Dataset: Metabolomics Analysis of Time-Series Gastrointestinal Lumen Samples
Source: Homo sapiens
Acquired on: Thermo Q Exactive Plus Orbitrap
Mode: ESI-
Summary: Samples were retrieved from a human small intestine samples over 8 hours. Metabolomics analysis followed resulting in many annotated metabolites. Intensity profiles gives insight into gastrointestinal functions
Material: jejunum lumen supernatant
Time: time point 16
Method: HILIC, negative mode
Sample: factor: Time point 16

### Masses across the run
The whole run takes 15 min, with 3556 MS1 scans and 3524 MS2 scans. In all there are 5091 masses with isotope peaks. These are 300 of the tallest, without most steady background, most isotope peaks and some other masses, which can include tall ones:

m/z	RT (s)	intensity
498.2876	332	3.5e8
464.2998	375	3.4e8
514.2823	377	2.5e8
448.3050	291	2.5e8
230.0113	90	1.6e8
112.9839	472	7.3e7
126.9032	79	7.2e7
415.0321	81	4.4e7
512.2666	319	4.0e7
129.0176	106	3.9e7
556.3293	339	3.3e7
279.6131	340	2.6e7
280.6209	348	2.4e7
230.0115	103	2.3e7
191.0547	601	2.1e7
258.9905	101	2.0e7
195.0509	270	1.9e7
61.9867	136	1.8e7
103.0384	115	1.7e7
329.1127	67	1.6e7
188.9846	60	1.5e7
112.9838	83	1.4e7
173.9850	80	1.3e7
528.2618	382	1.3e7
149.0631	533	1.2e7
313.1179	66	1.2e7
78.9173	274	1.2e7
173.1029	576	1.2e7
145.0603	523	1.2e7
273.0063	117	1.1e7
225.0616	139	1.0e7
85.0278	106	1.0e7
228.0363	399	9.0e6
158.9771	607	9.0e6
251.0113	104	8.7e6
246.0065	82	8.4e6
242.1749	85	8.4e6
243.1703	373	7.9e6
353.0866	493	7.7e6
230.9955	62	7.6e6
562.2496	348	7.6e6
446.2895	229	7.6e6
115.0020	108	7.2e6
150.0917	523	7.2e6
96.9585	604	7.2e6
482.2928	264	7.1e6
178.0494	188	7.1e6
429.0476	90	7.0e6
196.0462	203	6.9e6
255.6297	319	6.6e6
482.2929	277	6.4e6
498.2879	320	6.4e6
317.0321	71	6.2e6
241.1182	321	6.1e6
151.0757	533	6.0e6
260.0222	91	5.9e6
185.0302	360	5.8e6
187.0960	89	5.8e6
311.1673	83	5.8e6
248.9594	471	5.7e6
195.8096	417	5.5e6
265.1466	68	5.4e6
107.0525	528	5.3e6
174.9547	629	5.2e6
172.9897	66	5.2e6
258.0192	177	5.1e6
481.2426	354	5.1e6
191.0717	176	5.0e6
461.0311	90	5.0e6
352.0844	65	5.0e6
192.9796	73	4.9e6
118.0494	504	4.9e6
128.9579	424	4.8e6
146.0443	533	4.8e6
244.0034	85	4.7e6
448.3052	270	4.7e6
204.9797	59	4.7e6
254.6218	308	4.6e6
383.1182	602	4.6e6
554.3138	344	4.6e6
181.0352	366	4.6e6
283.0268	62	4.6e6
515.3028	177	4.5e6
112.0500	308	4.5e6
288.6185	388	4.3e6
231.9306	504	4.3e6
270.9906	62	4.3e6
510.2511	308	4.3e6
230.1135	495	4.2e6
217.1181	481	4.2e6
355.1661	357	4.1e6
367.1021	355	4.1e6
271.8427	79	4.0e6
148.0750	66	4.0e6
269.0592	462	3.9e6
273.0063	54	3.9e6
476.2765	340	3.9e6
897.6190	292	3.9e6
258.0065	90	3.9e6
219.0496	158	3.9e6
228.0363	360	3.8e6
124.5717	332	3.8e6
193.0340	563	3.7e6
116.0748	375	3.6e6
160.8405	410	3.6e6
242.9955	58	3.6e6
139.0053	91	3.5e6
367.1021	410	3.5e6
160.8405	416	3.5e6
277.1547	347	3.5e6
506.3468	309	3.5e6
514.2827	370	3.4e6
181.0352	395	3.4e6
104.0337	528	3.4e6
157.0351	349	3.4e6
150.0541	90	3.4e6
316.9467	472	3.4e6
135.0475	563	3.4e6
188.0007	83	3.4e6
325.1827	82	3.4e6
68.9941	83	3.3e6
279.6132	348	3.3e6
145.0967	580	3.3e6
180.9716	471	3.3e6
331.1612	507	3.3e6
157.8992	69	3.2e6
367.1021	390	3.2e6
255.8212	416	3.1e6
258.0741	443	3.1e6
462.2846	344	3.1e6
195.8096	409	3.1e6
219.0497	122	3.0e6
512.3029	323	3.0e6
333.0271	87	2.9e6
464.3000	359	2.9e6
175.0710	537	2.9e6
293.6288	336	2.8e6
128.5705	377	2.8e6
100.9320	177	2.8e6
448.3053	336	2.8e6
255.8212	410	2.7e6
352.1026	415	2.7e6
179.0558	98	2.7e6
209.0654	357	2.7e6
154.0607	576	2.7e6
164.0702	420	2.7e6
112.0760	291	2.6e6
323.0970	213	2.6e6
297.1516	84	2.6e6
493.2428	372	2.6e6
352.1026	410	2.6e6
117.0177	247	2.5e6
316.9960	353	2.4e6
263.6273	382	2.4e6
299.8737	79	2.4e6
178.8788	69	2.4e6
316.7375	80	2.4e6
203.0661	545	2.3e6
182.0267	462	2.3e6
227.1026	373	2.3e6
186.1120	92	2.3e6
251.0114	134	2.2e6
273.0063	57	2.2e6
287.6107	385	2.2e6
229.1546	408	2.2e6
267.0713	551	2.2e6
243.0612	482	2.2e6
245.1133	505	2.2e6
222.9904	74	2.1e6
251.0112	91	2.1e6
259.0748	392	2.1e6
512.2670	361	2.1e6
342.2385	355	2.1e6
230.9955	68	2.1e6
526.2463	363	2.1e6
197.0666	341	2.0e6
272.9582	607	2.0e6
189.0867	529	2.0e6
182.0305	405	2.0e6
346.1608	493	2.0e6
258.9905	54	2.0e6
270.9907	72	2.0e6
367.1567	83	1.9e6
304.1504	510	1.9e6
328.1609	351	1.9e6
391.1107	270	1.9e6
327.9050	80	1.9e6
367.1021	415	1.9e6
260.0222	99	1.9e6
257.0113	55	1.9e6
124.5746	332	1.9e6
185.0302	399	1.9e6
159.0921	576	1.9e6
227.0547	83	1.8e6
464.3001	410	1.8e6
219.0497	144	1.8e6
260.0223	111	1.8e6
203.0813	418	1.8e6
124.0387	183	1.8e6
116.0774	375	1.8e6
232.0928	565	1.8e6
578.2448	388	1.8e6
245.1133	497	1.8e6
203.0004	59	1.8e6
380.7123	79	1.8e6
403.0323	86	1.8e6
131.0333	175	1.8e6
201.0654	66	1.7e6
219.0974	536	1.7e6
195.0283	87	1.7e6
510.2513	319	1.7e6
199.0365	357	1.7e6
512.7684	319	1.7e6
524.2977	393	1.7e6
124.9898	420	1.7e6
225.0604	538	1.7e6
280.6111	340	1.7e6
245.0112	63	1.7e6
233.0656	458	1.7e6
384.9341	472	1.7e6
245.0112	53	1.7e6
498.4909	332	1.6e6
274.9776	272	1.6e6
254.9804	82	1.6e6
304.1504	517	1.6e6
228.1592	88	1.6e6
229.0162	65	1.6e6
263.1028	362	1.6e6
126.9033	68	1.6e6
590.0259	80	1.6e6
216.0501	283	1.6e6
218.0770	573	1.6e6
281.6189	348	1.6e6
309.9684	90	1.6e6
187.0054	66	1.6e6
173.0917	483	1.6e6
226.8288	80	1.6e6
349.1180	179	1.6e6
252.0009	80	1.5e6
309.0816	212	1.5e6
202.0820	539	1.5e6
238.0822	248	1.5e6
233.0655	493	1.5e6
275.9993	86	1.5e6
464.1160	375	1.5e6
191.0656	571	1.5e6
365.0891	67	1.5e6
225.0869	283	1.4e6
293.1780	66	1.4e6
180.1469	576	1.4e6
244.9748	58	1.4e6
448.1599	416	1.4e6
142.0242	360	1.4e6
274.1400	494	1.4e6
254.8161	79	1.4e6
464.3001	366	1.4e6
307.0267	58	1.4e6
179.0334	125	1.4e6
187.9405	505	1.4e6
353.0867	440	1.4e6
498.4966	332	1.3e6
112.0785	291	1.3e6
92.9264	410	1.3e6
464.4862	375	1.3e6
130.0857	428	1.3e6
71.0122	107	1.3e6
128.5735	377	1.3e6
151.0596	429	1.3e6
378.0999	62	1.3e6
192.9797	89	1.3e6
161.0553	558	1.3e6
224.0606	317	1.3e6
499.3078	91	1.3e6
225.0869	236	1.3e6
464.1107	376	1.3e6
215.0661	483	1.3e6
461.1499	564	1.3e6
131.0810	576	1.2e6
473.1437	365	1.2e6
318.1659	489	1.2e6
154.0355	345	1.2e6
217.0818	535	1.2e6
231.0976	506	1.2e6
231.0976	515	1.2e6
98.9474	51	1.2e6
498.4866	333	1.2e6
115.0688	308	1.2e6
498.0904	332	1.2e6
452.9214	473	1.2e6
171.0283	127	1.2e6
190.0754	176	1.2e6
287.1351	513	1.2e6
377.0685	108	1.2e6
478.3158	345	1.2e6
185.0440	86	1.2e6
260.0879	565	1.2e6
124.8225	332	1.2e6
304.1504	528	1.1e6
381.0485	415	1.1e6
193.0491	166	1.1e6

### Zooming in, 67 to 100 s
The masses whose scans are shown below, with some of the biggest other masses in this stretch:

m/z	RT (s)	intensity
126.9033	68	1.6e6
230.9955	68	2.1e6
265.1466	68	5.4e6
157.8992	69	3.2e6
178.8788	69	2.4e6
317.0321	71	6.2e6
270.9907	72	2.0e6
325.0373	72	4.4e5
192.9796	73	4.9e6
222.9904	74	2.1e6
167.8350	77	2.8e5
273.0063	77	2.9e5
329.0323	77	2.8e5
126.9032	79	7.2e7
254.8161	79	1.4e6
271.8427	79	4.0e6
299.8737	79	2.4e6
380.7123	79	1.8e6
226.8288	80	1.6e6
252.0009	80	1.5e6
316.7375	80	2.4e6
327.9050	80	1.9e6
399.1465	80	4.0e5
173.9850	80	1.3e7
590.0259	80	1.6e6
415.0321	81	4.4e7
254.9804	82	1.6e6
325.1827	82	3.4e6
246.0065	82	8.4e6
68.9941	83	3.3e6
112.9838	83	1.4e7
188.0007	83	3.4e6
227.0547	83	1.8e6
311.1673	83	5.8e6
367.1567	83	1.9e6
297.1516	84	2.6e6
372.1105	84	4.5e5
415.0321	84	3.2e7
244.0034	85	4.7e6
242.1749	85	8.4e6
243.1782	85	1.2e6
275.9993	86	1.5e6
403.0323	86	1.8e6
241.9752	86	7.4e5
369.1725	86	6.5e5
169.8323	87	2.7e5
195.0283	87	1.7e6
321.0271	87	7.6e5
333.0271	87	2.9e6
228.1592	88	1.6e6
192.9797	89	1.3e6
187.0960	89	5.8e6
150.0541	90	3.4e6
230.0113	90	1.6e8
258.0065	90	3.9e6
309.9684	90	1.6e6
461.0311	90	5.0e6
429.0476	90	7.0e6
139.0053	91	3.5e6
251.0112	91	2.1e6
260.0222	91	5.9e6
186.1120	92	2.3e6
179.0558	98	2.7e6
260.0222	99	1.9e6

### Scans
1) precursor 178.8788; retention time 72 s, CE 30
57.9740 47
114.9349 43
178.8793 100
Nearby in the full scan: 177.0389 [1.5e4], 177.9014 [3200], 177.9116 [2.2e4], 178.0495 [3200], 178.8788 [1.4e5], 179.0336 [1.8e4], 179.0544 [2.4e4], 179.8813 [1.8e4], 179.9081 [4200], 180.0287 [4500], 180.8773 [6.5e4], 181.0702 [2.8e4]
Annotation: Reads as inorganic or metal-containing ion. A better scan would help confirm this.

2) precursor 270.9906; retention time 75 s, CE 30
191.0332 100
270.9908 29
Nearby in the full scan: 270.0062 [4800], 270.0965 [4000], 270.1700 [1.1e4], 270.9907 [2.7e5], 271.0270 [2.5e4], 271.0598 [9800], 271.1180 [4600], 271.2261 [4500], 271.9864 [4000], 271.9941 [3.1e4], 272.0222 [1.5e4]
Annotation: The ion is C10H7O7S-. A better scan would help confirm this.

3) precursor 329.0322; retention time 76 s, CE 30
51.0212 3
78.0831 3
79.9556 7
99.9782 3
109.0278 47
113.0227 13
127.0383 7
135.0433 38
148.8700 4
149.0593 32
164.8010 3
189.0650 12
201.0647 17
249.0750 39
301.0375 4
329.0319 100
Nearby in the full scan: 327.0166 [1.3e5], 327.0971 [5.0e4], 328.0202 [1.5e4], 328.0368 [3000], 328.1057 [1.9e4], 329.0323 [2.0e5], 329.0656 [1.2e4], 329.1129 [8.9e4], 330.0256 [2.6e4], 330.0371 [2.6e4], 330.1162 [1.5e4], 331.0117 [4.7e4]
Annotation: Ion C13H13O8S-, likely [M-H]- of C13H14O8S; structure open.

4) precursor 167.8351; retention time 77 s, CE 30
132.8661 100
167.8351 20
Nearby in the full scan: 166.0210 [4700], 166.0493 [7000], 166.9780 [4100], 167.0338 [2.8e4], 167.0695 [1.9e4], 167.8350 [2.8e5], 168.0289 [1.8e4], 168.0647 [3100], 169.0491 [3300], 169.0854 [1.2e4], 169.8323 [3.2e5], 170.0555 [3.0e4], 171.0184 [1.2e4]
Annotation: Reads as inorganic or metal-containing ion.

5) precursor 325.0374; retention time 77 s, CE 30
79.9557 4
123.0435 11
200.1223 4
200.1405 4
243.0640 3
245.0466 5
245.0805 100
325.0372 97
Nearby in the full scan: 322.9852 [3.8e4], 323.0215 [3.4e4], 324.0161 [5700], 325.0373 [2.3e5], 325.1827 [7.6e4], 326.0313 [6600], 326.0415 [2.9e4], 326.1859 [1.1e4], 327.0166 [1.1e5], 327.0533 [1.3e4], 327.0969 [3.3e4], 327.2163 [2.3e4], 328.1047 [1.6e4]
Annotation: Ion C14H13O7S-, likely [M-H]- of C14H14O7S; structure open.

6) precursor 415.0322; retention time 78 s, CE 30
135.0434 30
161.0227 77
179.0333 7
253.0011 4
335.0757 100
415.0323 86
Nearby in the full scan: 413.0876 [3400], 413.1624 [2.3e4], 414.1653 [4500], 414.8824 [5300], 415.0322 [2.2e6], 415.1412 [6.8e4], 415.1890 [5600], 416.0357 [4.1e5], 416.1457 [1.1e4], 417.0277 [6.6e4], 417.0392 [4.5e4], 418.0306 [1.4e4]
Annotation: Ion formula probably C16H15O11S-.
Structure candidates for C16H16O11S [M-H]-, most likely first:
  O=C(C=Cc1ccc(O)c(O)c1)OC1CC(C(=O)O)=CC(O)C1OS(=O)(=O)O, p=27%
  none of these, p=73%

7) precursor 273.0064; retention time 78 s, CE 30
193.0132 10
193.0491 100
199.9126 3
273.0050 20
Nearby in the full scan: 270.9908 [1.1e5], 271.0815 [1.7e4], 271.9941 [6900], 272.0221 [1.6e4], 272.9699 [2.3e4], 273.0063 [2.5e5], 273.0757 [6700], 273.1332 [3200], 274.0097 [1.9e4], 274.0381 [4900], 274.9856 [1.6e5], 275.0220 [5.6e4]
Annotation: Ion C10H9O7S-, likely [M-H]- of C10H10O7S; structure open.
Structure candidates for C10H10O7S [M-H]-, most likely first:
  ferulic acid 4-sulfate, COc1cc(C=CC(=O)O)ccc1OS(=O)(=O)O, p=7%
  methyl 3-(4-hydroxy-3-sulfooxyphenyl)prop-2-enoate, COC(=O)C=Cc1ccc(O)c(OS(=O)(=O)O)c1, p=4%
  none of these, p=89%

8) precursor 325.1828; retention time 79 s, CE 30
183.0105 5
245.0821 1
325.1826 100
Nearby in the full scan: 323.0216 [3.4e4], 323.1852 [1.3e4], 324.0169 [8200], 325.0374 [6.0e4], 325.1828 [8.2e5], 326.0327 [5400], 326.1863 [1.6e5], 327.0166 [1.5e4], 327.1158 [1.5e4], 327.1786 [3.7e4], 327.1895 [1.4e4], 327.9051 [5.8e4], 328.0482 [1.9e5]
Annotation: Ion C18H29O3S-, likely [M-H]- of C18H30O3S; structure open. A better scan would help confirm this.

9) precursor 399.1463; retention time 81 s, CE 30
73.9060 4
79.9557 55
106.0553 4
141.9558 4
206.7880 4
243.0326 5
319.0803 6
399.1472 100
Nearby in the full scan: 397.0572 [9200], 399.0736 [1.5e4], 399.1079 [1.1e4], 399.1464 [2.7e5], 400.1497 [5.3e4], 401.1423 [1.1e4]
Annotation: Ion C19H27O7S-, likely [M-H]- of C19H28O7S; structure open. Class: Benzopyrans. A better scan would help confirm this.
Structure candidates for C19H28O7S [M-H]-, most likely first:
  Cc1c(C)c2c(c(C)c1OS(=O)(=O)O)CCC(C)(CCCC(C)C(=O)O)O2 (in silico), p=21%
  none of these, p=79%

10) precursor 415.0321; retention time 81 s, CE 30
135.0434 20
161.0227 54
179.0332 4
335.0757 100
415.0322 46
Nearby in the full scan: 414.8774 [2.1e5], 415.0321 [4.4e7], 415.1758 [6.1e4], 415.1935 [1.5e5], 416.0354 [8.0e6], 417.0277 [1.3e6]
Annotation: Ion formula probably C16H15O11S-.
Structure candidates for C16H16O11S [M-H]-, most likely first:
  O=C(C=Cc1ccc(O)c(O)c1)OC1CC(C(=O)O)=CC(O)C1OS(=O)(=O)O, p=27%
  none of these, p=73%

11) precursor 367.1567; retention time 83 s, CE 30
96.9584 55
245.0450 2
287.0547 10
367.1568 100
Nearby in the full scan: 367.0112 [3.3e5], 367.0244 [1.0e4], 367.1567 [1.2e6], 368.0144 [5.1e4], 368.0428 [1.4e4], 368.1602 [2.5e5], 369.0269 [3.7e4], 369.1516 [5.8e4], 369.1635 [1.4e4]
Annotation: [M-H]- of C19H28O5S; best candidate, uncertain: dehydroepiandrosterone sulfate, CC12CCC3C(CC=C4CC(OS(=O)(=O)O)CCC43C)C1CCC2=O. Class: Steroids and steroid derivatives.
Structure candidates for C19H28O5S [M-H]-, most likely first:
  dehydroepiandrosterone sulfate, CC12CCC3C(CC=C4CC(OS(=O)(=O)O)CCC43C)C1CCC2=O, p=58%
  CC1CC2C(CC=C3CC(OS(=O)(=O)O)CCC32C)C2CCC(=O)C12, p=7%
  CC12CCCCC1=CCC1C2CCC2(COS(=O)(=O)O)C(=O)CCC12, p=4%
  none of these, p=31%

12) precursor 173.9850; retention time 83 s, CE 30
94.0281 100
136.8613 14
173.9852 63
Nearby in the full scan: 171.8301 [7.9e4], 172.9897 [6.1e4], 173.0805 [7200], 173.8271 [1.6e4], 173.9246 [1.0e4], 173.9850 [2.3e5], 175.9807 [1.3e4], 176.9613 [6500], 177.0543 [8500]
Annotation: Ion C5H4NO4S-, likely [M-H]- of C5H5NO4S; structure open.

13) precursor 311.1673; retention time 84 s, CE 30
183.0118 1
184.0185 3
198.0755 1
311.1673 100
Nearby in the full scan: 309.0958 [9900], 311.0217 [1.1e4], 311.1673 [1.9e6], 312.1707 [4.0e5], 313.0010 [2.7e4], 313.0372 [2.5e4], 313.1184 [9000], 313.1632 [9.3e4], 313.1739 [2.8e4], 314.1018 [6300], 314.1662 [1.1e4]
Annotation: Ion formula probably C17H27O3S-. Class: Benzene and substituted derivatives.

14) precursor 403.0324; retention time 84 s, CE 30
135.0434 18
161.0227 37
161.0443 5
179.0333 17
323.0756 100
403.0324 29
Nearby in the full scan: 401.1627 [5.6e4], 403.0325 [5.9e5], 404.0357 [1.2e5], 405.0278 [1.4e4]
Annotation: Ion formula probably C15H15O11S-.
Structure candidates for C15H16O11S [M-H]-, most likely first:
  O=C(C=Cc1ccc(O)c(O)c1)OCC(O)C1CC(OS(=O)(=O)O)C(=O)O1 (in silico), p=7%
  O=C(C=Cc1ccc(O)c(O)c1)OCC(OS(=O)(=O)O)C1CC(O)C(=O)O1 (in silico), p=3%
  none of these, p=90%

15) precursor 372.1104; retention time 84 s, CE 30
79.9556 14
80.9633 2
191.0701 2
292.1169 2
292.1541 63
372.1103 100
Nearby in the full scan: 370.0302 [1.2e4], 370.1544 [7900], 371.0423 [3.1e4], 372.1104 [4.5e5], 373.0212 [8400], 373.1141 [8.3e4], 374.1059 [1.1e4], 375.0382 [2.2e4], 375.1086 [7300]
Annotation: Ion C16H22NO7S-, likely [M-H]- of C16H23NO7S; structure open.

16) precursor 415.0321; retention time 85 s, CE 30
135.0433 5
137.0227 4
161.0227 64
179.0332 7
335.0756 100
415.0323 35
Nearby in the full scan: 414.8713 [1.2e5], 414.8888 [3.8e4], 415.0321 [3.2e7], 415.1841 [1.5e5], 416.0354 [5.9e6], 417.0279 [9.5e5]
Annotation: Ion formula probably C16H15O11S-.
Structure candidates for C16H16O11S [M-H]-, most likely first:
  O=C(C=Cc1ccc(O)c(O)c1)OC1CC(C(=O)O)=CC(O)C1OS(=O)(=O)O, p=27%
  none of these, p=73%

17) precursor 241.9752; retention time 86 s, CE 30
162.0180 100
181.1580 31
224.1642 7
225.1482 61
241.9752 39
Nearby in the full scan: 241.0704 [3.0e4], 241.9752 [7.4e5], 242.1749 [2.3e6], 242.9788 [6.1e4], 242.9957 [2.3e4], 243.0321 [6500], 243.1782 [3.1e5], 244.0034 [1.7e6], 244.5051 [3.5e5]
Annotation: Ion formula probably C8H4NO6S-. The spectrum may be mixed.
Structure candidates for C8H5NO6S [M-H]-, most likely first:
  (2,3-dioxo-1H-indol-5-yl) hydrogen sulfate, O=C1Nc2ccc(OS(=O)(=O)O)cc2C1=O, p=16%
  (1,3-dioxoisoindol-2-yl) hydrogen sulfate, O=C1c2ccccc2C(=O)N1OS(=O)(=O)O, p=6%
  O=C1NC(=O)c2cc(OS(=O)(=O)O)ccc21 (in silico), p=3%
  none of these, p=75%

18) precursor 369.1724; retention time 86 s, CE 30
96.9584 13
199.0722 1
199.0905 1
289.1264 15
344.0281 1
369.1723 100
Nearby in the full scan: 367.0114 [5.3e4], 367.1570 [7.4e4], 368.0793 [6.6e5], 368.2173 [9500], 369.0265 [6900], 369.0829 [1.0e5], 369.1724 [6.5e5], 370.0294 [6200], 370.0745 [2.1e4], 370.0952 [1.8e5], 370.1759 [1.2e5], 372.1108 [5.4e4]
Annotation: Ion formula probably C19H29O5S-.

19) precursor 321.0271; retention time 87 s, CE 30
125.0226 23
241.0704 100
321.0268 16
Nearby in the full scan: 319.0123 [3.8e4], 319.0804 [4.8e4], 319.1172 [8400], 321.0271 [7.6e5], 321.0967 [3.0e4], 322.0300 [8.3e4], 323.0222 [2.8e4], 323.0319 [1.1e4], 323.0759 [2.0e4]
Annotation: Ion formula probably C11H13O9S-.

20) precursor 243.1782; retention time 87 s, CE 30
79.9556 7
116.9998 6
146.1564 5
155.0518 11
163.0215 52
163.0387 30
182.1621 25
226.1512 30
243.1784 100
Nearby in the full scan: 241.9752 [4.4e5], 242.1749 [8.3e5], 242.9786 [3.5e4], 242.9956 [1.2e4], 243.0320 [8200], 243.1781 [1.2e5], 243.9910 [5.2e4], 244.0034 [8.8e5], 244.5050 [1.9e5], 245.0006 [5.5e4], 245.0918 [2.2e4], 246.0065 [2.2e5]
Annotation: Ion formula probably C13H24NO3-. What was isolated is the M+1 isotope of that ion.

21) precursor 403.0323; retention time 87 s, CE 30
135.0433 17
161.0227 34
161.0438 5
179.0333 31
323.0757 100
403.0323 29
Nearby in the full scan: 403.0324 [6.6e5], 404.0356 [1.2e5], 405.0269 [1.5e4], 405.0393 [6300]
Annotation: Ion formula probably C15H15O11S-.
Structure candidates for C15H16O11S [M-H]-, most likely first:
  O=C(C=Cc1ccc(O)c(O)c1)OCC(O)C1CC(OS(=O)(=O)O)C(=O)O1 (in silico), p=7%
  O=C(C=Cc1ccc(O)c(O)c1)OCC(OS(=O)(=O)O)C1CC(O)C(=O)O1 (in silico), p=3%
  none of these, p=90%

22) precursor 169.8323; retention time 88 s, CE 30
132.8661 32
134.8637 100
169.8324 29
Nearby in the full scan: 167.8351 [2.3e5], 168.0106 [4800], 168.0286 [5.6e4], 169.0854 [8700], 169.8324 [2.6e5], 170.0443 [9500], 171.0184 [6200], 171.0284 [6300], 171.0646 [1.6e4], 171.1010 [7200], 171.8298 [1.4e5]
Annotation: Reads as inorganic or metal-containing ion.

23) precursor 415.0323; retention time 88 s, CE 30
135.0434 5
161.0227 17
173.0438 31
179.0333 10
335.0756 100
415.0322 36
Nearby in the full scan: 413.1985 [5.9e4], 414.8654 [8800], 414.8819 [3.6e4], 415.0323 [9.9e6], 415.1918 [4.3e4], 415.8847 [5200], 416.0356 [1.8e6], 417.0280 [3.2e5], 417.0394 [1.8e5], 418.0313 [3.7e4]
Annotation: Ion formula probably C16H15O11S-.
Structure candidates for C16H16O11S [M-H]-, most likely first:
  O=C(C=Cc1ccc(O)c(O)c1)OC1CC(C(=O)O)=CC(O)C1OS(=O)(=O)O, p=27%
  none of these, p=73%

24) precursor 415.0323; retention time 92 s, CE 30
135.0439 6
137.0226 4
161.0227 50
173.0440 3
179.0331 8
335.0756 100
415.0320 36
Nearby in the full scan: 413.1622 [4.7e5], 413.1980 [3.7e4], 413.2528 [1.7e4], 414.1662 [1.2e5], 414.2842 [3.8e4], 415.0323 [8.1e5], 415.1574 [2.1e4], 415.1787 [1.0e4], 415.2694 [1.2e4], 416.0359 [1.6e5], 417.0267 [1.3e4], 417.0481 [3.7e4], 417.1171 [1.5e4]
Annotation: Ion formula probably C16H15O11S-.
Structure candidates for C16H16O11S [M-H]-, most likely first:
  O=C(C=Cc1ccc(O)c(O)c1)OC1CC(C(=O)O)=CC(O)C1OS(=O)(=O)O, p=27%
  none of these, p=73%

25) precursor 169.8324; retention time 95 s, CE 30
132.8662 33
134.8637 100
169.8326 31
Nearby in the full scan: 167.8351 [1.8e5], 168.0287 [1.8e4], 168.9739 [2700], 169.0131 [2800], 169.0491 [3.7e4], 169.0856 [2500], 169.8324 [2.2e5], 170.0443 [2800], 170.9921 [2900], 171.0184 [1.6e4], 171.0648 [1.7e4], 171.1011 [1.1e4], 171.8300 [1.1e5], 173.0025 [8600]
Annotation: Reads as inorganic or metal-containing ion. A better scan would help confirm this.

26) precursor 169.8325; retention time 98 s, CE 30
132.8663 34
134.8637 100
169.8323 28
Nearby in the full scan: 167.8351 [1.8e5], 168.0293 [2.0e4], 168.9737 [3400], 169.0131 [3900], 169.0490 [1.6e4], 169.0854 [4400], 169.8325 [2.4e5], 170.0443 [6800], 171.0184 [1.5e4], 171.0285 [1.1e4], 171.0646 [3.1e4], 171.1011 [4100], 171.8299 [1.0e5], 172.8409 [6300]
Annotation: Reads as inorganic or metal-containing ion. A better scan would help confirm this.

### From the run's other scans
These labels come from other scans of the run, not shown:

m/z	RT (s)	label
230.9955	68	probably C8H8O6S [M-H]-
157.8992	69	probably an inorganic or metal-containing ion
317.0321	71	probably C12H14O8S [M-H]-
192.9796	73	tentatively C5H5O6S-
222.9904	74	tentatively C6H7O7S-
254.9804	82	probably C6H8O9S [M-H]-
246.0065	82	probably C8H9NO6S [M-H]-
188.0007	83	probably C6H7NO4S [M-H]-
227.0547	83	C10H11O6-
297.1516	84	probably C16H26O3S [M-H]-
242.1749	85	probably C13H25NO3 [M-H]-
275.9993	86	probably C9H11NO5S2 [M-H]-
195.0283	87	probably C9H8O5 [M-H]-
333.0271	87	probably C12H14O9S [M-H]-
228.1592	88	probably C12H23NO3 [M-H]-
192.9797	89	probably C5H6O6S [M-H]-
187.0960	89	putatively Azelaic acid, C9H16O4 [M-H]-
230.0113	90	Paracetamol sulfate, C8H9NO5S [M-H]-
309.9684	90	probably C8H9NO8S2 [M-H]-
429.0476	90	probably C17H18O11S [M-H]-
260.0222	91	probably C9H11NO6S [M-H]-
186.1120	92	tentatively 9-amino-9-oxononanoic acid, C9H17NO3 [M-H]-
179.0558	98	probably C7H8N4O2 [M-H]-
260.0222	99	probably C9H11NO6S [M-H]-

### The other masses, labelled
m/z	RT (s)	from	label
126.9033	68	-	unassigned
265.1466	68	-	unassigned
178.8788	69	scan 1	probably an inorganic or metal-containing ion
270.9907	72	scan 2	probably C10H7O7S-
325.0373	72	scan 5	probably C14H14O7S [M-H]-
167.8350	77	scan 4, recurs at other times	probably an inorganic or metal-containing ion (perhaps background, or a peak's tail)
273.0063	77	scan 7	probably C10H10O7S [M-H]-
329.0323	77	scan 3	probably C13H14O8S [M-H]-
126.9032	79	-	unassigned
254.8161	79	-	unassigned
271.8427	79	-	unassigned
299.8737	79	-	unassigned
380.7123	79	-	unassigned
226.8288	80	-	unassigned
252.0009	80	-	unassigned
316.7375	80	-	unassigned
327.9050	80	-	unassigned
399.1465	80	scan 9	probably C19H28O7S [M-H]-
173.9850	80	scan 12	probably C5H5NO4S [M-H]-
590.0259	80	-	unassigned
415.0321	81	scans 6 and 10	tentatively C16H15O11S-
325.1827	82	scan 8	probably C18H30O3S [M-H]-
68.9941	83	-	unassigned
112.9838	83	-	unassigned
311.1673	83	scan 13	tentatively C17H27O3S-
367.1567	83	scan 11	tentatively dehydroepiandrosterone sulfate, C19H28O5S [M-H]-
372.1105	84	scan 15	probably C16H23NO7S [M-H]-
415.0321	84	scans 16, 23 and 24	tentatively C16H15O11S-
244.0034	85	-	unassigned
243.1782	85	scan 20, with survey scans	probably an isotope peak of 242.1749
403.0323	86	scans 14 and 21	tentatively C15H15O11S-
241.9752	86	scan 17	tentatively C8H4NO6S- (the spectrum may be mixed)
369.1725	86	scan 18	tentatively C19H29O5S-
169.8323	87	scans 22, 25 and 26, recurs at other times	probably an inorganic or metal-containing ion (perhaps background, or a peak's tail)
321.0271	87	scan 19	tentatively C11H13O9S-
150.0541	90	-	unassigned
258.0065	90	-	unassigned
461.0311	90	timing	probably [2M-H]- of the molecule that gives 230.0113 (Paracetamol sulfate)
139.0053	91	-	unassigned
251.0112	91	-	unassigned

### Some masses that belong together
- At 90 s, 2 masses probably come from one molecule, Paracetamol sulfate (C8H9NO5S): 230.0113 [M-H]- and 461.0311 [2M-H]-.